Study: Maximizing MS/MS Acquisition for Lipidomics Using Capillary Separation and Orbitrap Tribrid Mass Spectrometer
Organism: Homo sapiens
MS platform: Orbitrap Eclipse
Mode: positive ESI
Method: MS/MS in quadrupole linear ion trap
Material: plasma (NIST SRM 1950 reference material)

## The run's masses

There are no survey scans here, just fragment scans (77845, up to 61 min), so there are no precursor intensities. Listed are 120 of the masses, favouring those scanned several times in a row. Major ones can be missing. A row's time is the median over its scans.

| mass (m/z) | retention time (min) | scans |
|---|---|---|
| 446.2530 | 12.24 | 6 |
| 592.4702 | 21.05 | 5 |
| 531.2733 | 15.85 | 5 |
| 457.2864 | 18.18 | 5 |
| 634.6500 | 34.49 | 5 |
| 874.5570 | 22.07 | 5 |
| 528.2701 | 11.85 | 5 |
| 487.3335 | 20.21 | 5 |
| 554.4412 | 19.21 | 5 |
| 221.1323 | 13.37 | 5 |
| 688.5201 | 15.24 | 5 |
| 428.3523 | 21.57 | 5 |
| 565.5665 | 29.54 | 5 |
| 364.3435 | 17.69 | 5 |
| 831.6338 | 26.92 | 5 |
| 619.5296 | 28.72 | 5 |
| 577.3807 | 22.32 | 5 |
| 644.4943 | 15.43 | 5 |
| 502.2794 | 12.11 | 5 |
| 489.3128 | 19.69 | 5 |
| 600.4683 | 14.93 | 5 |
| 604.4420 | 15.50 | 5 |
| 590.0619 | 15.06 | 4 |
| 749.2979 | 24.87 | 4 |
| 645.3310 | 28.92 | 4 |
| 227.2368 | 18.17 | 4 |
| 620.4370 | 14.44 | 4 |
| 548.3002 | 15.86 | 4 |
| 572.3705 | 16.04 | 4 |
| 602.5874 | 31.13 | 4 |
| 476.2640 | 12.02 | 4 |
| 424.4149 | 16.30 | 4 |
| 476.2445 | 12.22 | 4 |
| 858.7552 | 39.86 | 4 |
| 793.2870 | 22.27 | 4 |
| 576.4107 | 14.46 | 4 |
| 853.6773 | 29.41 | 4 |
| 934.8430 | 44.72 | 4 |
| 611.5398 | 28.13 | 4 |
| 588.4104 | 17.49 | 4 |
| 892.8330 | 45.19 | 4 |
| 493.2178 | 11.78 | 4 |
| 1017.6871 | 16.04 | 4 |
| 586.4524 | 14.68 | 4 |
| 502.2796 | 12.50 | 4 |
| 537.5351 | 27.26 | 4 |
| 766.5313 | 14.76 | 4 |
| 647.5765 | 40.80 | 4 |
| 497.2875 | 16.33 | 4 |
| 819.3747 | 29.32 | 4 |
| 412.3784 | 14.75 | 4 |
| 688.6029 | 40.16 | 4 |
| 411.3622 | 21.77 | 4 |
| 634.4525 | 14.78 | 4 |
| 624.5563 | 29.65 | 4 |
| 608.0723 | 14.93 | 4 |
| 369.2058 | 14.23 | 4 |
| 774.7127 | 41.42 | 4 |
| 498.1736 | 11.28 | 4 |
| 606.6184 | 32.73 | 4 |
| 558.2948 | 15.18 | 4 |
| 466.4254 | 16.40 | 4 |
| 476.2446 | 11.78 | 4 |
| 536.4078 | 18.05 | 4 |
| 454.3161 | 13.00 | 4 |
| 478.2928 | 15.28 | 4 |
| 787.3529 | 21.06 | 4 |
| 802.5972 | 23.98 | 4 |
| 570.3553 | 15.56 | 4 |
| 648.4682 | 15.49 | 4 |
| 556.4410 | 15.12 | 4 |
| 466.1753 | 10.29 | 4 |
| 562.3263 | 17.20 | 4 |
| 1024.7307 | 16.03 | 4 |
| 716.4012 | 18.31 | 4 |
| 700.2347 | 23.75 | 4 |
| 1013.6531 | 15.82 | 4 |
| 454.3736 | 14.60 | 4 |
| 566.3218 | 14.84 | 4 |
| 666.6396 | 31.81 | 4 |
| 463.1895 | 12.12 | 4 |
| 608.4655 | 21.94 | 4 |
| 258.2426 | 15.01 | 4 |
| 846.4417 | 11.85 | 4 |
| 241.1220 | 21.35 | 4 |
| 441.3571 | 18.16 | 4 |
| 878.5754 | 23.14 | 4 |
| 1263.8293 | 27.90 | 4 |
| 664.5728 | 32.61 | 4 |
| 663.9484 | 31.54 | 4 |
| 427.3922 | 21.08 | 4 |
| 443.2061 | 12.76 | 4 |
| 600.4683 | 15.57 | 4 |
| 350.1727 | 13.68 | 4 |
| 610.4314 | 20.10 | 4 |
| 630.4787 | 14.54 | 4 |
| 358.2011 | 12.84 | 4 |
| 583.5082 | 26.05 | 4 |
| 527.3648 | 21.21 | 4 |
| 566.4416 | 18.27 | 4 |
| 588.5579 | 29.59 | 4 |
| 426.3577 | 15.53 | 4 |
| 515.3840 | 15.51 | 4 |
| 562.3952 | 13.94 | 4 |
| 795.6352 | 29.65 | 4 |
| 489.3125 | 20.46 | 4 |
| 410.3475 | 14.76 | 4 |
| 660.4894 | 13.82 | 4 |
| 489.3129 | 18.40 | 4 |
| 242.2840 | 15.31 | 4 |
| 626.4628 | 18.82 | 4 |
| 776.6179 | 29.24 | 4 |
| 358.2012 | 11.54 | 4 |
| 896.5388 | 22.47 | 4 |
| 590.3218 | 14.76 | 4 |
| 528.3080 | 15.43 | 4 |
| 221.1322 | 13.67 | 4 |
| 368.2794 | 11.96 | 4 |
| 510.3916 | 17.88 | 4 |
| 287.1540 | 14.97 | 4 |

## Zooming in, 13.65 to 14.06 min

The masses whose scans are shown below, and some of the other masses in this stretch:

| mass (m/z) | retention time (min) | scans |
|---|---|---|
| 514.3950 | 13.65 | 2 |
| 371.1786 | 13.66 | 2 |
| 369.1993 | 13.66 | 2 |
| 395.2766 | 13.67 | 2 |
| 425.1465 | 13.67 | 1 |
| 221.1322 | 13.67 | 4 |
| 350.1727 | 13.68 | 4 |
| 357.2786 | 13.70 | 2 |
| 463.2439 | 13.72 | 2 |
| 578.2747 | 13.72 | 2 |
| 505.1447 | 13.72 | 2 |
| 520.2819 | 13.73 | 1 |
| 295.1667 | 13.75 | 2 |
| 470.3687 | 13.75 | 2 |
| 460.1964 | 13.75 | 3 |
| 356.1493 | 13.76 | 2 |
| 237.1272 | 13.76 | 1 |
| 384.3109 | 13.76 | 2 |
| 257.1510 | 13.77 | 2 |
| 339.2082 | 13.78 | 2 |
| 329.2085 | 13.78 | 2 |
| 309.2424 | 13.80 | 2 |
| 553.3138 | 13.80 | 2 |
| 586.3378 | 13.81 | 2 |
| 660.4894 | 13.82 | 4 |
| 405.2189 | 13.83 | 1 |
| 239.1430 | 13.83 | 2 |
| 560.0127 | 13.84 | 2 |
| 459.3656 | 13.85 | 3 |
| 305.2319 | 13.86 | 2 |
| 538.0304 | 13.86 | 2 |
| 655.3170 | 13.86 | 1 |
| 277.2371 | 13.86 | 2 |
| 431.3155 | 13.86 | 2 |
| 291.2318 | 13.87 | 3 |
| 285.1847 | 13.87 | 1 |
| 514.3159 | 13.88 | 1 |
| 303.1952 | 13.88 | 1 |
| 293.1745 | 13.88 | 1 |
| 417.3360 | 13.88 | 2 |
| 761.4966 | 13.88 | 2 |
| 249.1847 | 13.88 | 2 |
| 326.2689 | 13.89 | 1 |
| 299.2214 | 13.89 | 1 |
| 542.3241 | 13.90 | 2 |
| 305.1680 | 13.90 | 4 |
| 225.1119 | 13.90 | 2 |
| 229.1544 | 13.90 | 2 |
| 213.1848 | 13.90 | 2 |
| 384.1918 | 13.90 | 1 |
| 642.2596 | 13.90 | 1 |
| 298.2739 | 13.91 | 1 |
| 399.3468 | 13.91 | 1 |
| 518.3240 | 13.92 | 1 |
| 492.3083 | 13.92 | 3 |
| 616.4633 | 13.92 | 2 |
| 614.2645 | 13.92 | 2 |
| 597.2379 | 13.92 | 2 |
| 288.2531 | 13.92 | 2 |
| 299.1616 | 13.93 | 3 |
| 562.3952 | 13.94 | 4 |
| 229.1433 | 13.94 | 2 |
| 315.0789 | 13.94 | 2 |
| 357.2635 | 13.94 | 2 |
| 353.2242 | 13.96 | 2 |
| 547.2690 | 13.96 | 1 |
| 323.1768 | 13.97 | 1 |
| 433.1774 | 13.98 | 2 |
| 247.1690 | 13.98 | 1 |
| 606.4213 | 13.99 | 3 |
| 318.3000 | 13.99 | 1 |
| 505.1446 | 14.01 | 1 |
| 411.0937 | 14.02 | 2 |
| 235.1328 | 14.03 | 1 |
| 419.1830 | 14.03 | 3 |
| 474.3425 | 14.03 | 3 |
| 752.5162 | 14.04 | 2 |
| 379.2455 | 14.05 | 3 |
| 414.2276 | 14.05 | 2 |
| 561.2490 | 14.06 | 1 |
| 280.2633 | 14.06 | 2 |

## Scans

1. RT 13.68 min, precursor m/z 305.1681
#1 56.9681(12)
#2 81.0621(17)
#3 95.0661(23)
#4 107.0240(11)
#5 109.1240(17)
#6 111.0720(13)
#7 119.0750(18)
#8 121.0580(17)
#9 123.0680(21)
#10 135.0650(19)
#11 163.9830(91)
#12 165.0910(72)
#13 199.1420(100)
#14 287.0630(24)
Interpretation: Unassigned.

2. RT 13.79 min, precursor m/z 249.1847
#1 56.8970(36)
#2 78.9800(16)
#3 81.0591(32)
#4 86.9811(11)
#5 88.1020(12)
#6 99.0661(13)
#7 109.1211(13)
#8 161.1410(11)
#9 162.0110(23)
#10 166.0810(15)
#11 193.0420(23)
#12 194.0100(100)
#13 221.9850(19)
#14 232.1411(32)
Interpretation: No confident match or formula.

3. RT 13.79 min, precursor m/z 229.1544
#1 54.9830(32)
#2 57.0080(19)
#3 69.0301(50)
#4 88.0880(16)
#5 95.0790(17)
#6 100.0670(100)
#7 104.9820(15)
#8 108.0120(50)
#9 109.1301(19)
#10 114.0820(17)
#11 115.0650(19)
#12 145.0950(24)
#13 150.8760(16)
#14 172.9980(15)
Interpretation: Tentative composition C11H21N2O3+. A better scan would help confirm this.

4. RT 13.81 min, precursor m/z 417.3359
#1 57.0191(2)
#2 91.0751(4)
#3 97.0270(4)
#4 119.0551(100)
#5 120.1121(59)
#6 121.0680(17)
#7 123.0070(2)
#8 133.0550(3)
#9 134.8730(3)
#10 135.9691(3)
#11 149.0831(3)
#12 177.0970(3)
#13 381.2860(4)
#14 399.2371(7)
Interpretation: The ion is C27H45O3+. A better scan would help confirm this. Much of the strong signal is not assigned to this ion.

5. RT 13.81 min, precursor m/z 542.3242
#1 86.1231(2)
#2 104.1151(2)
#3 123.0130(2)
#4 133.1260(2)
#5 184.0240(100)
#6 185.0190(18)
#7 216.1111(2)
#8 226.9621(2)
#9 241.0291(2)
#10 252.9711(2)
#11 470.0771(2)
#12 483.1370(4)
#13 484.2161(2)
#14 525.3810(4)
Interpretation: The ion is C28H49NO7P+. A better scan would help confirm this.

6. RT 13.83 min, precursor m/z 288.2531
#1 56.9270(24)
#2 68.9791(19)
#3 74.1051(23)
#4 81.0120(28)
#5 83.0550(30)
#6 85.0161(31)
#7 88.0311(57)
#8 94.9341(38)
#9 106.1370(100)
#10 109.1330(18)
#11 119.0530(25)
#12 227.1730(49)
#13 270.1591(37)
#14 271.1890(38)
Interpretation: Tentative composition C16H34NO3+. Much of the strong signal is not assigned to this ion.

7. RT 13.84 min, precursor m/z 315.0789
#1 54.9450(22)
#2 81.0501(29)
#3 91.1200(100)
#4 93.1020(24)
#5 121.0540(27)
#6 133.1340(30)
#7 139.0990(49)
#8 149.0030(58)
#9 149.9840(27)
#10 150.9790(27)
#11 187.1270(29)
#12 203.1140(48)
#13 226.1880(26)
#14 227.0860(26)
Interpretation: Tentative composition C19H13FNaO2+. Another ion of the same compound would help confirm this. Much of the strong signal is not assigned to this ion.

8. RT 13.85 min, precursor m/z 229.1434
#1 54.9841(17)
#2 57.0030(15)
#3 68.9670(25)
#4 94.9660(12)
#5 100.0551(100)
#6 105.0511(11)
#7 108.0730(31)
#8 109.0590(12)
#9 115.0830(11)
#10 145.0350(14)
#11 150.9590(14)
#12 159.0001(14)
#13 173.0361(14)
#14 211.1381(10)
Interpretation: Tentative composition C12H21O4+. Another ion of the same compound would help confirm this. Much of the strong signal is not assigned to this ion.

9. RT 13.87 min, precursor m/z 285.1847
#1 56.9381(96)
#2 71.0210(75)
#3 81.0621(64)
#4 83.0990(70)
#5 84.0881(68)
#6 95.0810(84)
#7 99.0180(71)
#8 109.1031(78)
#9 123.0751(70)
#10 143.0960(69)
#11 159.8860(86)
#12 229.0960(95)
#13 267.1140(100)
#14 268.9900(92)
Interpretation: Tentative composition C19H25O2+. The call may need more than this one scan. Much of the strong signal is not assigned to this ion.

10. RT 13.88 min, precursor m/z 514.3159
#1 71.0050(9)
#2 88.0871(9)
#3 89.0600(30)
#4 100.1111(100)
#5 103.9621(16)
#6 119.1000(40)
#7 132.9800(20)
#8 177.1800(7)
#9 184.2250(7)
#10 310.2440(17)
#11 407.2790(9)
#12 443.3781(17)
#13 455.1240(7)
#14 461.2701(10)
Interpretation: No confident match or formula.

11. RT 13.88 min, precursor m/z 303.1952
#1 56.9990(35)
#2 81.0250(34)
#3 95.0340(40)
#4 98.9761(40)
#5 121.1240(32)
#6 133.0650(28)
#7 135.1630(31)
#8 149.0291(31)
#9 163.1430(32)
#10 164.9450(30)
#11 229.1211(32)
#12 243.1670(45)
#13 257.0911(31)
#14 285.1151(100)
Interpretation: Tentative composition C19H27O3+.

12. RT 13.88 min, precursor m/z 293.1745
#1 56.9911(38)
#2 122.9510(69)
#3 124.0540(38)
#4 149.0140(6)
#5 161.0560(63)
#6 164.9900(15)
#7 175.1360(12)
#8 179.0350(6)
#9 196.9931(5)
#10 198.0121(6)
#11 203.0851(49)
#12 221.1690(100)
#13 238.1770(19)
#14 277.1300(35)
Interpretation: Tentative composition C17H25O4+. Another ion of the same compound would help confirm this. Much of the strong signal is not assigned to this ion.

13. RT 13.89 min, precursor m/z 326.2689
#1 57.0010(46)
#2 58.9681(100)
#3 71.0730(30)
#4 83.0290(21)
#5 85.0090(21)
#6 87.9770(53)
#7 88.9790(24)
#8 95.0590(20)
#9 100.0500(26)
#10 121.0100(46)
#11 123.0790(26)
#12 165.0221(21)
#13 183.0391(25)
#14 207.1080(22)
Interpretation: Not annotated.

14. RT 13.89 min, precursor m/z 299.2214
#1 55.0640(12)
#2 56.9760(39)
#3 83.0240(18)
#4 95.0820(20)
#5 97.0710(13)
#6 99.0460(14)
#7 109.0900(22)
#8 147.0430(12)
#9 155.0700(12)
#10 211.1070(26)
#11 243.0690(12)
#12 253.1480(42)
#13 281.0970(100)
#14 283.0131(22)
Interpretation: Unassigned.

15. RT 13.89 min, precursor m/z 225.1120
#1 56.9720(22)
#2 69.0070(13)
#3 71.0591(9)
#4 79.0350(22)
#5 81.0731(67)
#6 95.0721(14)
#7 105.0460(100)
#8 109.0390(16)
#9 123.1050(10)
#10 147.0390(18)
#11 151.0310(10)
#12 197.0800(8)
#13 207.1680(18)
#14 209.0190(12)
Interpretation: The ion is C12H17O4+. A better scan would help confirm this.

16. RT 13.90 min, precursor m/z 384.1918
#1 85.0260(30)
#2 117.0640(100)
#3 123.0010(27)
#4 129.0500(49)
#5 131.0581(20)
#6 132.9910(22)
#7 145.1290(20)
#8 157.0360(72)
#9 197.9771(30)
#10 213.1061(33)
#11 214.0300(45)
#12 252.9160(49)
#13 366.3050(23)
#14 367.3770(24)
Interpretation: Tentative composition C21H26N3O4+.

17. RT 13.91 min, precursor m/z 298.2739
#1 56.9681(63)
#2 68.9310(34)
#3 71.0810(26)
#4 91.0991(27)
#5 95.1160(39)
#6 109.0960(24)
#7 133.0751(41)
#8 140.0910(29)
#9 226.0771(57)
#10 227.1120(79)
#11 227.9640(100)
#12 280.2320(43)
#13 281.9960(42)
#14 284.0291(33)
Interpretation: Tentative composition C18H36NO2+. Much of the strong signal is not assigned to this ion.

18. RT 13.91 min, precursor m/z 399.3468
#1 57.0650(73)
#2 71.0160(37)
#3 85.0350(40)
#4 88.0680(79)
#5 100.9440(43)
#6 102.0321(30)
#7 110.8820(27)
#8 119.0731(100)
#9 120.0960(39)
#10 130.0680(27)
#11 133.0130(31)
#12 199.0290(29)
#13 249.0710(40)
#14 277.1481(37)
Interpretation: Not annotated.

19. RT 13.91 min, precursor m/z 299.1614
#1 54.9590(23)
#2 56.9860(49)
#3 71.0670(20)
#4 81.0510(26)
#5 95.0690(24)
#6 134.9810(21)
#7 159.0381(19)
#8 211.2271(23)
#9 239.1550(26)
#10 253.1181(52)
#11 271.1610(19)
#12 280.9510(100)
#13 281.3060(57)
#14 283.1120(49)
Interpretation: Mass differences fit C2H6O to 253.1181.

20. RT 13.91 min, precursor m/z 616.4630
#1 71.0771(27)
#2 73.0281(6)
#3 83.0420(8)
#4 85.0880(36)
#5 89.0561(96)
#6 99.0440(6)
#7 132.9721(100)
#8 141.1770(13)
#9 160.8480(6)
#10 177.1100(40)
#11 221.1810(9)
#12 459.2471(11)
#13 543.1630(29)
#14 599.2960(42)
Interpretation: Tentative composition C30H66NO11+. Much of the strong signal is not assigned to this ion.

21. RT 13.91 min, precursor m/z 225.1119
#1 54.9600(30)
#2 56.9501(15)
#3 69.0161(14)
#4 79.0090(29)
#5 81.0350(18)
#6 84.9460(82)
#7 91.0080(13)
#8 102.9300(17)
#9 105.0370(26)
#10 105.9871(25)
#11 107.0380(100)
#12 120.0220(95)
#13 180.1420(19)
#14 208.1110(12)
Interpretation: The ion is C12H17O4+. A better scan would help confirm this. Much of the strong signal is not assigned to this ion.

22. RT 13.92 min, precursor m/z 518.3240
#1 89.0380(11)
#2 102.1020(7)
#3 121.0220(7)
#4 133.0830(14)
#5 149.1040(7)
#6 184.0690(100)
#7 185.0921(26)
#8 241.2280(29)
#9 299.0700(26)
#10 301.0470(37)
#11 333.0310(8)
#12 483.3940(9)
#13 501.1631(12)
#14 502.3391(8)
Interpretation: The ion is C26H49NO7P+. A better scan would help confirm this.

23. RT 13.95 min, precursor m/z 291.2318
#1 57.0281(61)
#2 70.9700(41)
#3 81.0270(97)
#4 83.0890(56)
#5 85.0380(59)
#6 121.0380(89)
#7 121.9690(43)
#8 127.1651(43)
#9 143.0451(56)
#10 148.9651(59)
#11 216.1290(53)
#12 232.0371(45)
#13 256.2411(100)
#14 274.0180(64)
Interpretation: Tentative composition C19H31O2+. Much of the strong signal is not assigned to this ion.

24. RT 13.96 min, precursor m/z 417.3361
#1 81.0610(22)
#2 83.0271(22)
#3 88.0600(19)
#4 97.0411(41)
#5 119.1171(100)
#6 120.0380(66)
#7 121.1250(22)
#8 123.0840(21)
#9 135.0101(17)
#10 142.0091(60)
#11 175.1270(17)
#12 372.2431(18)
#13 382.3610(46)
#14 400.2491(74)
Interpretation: Tentative composition C27H45O3+. Much of the strong signal is not assigned to this ion.

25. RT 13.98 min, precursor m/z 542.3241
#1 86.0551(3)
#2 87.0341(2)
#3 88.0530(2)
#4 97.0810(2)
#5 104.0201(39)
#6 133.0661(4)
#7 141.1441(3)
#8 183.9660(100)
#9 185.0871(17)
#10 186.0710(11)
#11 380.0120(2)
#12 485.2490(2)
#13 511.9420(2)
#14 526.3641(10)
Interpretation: The ion is C28H49NO7P+. A better scan would help confirm this. Much of the strong signal is not assigned to this ion.

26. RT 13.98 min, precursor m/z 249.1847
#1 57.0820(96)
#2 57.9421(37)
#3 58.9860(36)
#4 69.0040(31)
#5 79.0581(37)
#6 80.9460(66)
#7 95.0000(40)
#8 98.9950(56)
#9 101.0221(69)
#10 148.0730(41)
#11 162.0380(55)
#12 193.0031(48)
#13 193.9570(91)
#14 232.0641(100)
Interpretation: Tentative composition C16H25O2+. Much of the strong signal is not assigned to this ion.

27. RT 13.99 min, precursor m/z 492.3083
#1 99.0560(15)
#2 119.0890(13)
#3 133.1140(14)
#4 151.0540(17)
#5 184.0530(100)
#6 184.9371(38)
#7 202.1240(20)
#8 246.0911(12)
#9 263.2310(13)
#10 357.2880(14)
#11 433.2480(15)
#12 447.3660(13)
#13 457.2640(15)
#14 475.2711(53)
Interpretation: The ion is C24H47NO7P+. A better scan would help confirm this.

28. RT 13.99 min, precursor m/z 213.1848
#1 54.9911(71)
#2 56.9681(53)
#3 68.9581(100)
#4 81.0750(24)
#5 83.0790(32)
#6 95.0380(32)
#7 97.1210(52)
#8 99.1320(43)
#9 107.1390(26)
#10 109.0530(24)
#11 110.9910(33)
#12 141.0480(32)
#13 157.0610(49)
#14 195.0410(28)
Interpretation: Tentative composition C13H25O2+. Much of the strong signal is not assigned to this ion.

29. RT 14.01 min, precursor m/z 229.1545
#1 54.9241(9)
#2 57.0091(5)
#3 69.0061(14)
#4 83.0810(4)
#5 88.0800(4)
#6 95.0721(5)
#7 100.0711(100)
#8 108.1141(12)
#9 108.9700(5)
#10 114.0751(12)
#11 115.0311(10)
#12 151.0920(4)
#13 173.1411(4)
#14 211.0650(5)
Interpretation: Tentative composition C11H21N2O3+. A better scan would help confirm this. Much of the strong signal is not assigned to this ion.

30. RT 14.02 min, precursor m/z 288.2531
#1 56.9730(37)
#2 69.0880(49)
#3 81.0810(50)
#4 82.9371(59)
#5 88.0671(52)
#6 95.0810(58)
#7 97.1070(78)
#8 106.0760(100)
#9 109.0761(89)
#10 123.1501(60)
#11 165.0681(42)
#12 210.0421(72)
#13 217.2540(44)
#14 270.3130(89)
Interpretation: Tentative composition C16H34NO3+. Much of the strong signal is not assigned to this ion.

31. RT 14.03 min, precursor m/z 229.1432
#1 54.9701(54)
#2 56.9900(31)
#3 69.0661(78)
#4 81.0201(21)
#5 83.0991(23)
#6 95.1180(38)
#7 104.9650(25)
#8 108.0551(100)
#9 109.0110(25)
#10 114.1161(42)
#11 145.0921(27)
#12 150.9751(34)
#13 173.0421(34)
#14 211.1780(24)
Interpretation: No confident match or formula.

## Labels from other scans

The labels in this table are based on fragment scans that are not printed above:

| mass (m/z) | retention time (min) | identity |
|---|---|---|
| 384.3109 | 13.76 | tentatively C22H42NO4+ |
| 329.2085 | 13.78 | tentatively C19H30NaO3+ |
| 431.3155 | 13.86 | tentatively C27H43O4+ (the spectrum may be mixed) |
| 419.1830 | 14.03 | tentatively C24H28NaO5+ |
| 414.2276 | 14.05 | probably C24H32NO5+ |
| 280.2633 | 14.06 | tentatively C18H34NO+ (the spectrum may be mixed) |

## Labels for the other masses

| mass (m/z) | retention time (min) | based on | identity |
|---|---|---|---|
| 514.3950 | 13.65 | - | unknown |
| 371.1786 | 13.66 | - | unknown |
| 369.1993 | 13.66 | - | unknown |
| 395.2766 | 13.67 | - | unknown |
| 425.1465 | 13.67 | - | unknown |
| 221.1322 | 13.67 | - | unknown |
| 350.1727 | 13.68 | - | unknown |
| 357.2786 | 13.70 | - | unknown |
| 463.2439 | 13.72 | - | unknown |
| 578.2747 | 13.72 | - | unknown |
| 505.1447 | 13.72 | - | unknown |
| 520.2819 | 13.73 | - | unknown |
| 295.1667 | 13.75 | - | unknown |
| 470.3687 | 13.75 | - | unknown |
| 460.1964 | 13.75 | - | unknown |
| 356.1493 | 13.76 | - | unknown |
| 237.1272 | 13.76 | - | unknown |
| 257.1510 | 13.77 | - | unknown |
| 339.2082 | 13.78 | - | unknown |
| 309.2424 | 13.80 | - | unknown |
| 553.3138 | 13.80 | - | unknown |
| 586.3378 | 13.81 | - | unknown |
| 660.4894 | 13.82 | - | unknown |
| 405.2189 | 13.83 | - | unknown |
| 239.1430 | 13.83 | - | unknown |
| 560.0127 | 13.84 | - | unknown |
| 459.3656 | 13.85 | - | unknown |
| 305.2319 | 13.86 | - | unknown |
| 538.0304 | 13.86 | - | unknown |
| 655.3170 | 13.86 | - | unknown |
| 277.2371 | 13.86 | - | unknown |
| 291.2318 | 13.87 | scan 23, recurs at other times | tentatively C19H31O2+ (the spectrum may be mixed) (perhaps background, or a peak's tail) |
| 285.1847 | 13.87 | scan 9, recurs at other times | tentatively C19H25O2+ (the spectrum may be mixed) (perhaps background, or a peak's tail) |
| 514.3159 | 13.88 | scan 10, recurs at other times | unknown (perhaps background, or a peak's tail) |
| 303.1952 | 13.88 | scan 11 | tentatively C19H27O3+ |
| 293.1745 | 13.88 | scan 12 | tentatively C17H25O4+ (the spectrum may be mixed) |
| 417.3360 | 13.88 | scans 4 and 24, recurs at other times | probably C27H45O3+ (the spectrum may be mixed) (perhaps background, or a peak's tail) |
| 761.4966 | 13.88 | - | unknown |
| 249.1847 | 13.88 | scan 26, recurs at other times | tentatively C16H25O2+ (the spectrum may be mixed) (perhaps background, or a peak's tail) |
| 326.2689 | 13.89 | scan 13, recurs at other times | unknown (perhaps background, or a peak's tail) |
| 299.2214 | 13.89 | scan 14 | unknown |
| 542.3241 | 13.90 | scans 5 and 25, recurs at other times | probably C28H49NO7P+ (perhaps background, or a peak's tail) |
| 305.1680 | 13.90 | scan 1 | unknown |
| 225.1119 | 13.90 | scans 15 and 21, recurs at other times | probably C12H17O4+ (perhaps background, or a peak's tail) |
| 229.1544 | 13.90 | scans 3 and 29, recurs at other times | tentatively C11H21N2O3+ (perhaps background, or a peak's tail) |
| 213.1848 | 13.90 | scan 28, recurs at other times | tentatively C13H25O2+ (the spectrum may be mixed) (perhaps background, or a peak's tail) |
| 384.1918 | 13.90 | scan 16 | tentatively C21H26N3O4+ |
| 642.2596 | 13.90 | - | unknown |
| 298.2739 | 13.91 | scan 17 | tentatively C18H36NO2+ (the spectrum may be mixed) |
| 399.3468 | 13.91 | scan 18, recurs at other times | unknown (perhaps background, or a peak's tail) |
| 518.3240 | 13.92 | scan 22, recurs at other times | probably C26H49NO7P+ (perhaps background, or a peak's tail) |
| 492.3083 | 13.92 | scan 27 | probably C24H47NO7P+ |
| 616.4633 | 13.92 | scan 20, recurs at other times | tentatively C30H66NO11+ (the spectrum may be mixed) (perhaps background, or a peak's tail) |
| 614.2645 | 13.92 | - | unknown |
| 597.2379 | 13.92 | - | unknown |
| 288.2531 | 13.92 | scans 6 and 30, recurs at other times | tentatively C16H34NO3+ (the spectrum may be mixed) (perhaps background, or a peak's tail) |
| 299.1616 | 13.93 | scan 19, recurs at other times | unknown (perhaps background, or a peak's tail) |
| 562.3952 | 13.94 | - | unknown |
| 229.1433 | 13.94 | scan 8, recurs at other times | tentatively C12H21O4+ (the spectrum may be mixed) (perhaps background, or a peak's tail) |
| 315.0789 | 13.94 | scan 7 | tentatively C19H13FNaO2+ (the spectrum may be mixed) |
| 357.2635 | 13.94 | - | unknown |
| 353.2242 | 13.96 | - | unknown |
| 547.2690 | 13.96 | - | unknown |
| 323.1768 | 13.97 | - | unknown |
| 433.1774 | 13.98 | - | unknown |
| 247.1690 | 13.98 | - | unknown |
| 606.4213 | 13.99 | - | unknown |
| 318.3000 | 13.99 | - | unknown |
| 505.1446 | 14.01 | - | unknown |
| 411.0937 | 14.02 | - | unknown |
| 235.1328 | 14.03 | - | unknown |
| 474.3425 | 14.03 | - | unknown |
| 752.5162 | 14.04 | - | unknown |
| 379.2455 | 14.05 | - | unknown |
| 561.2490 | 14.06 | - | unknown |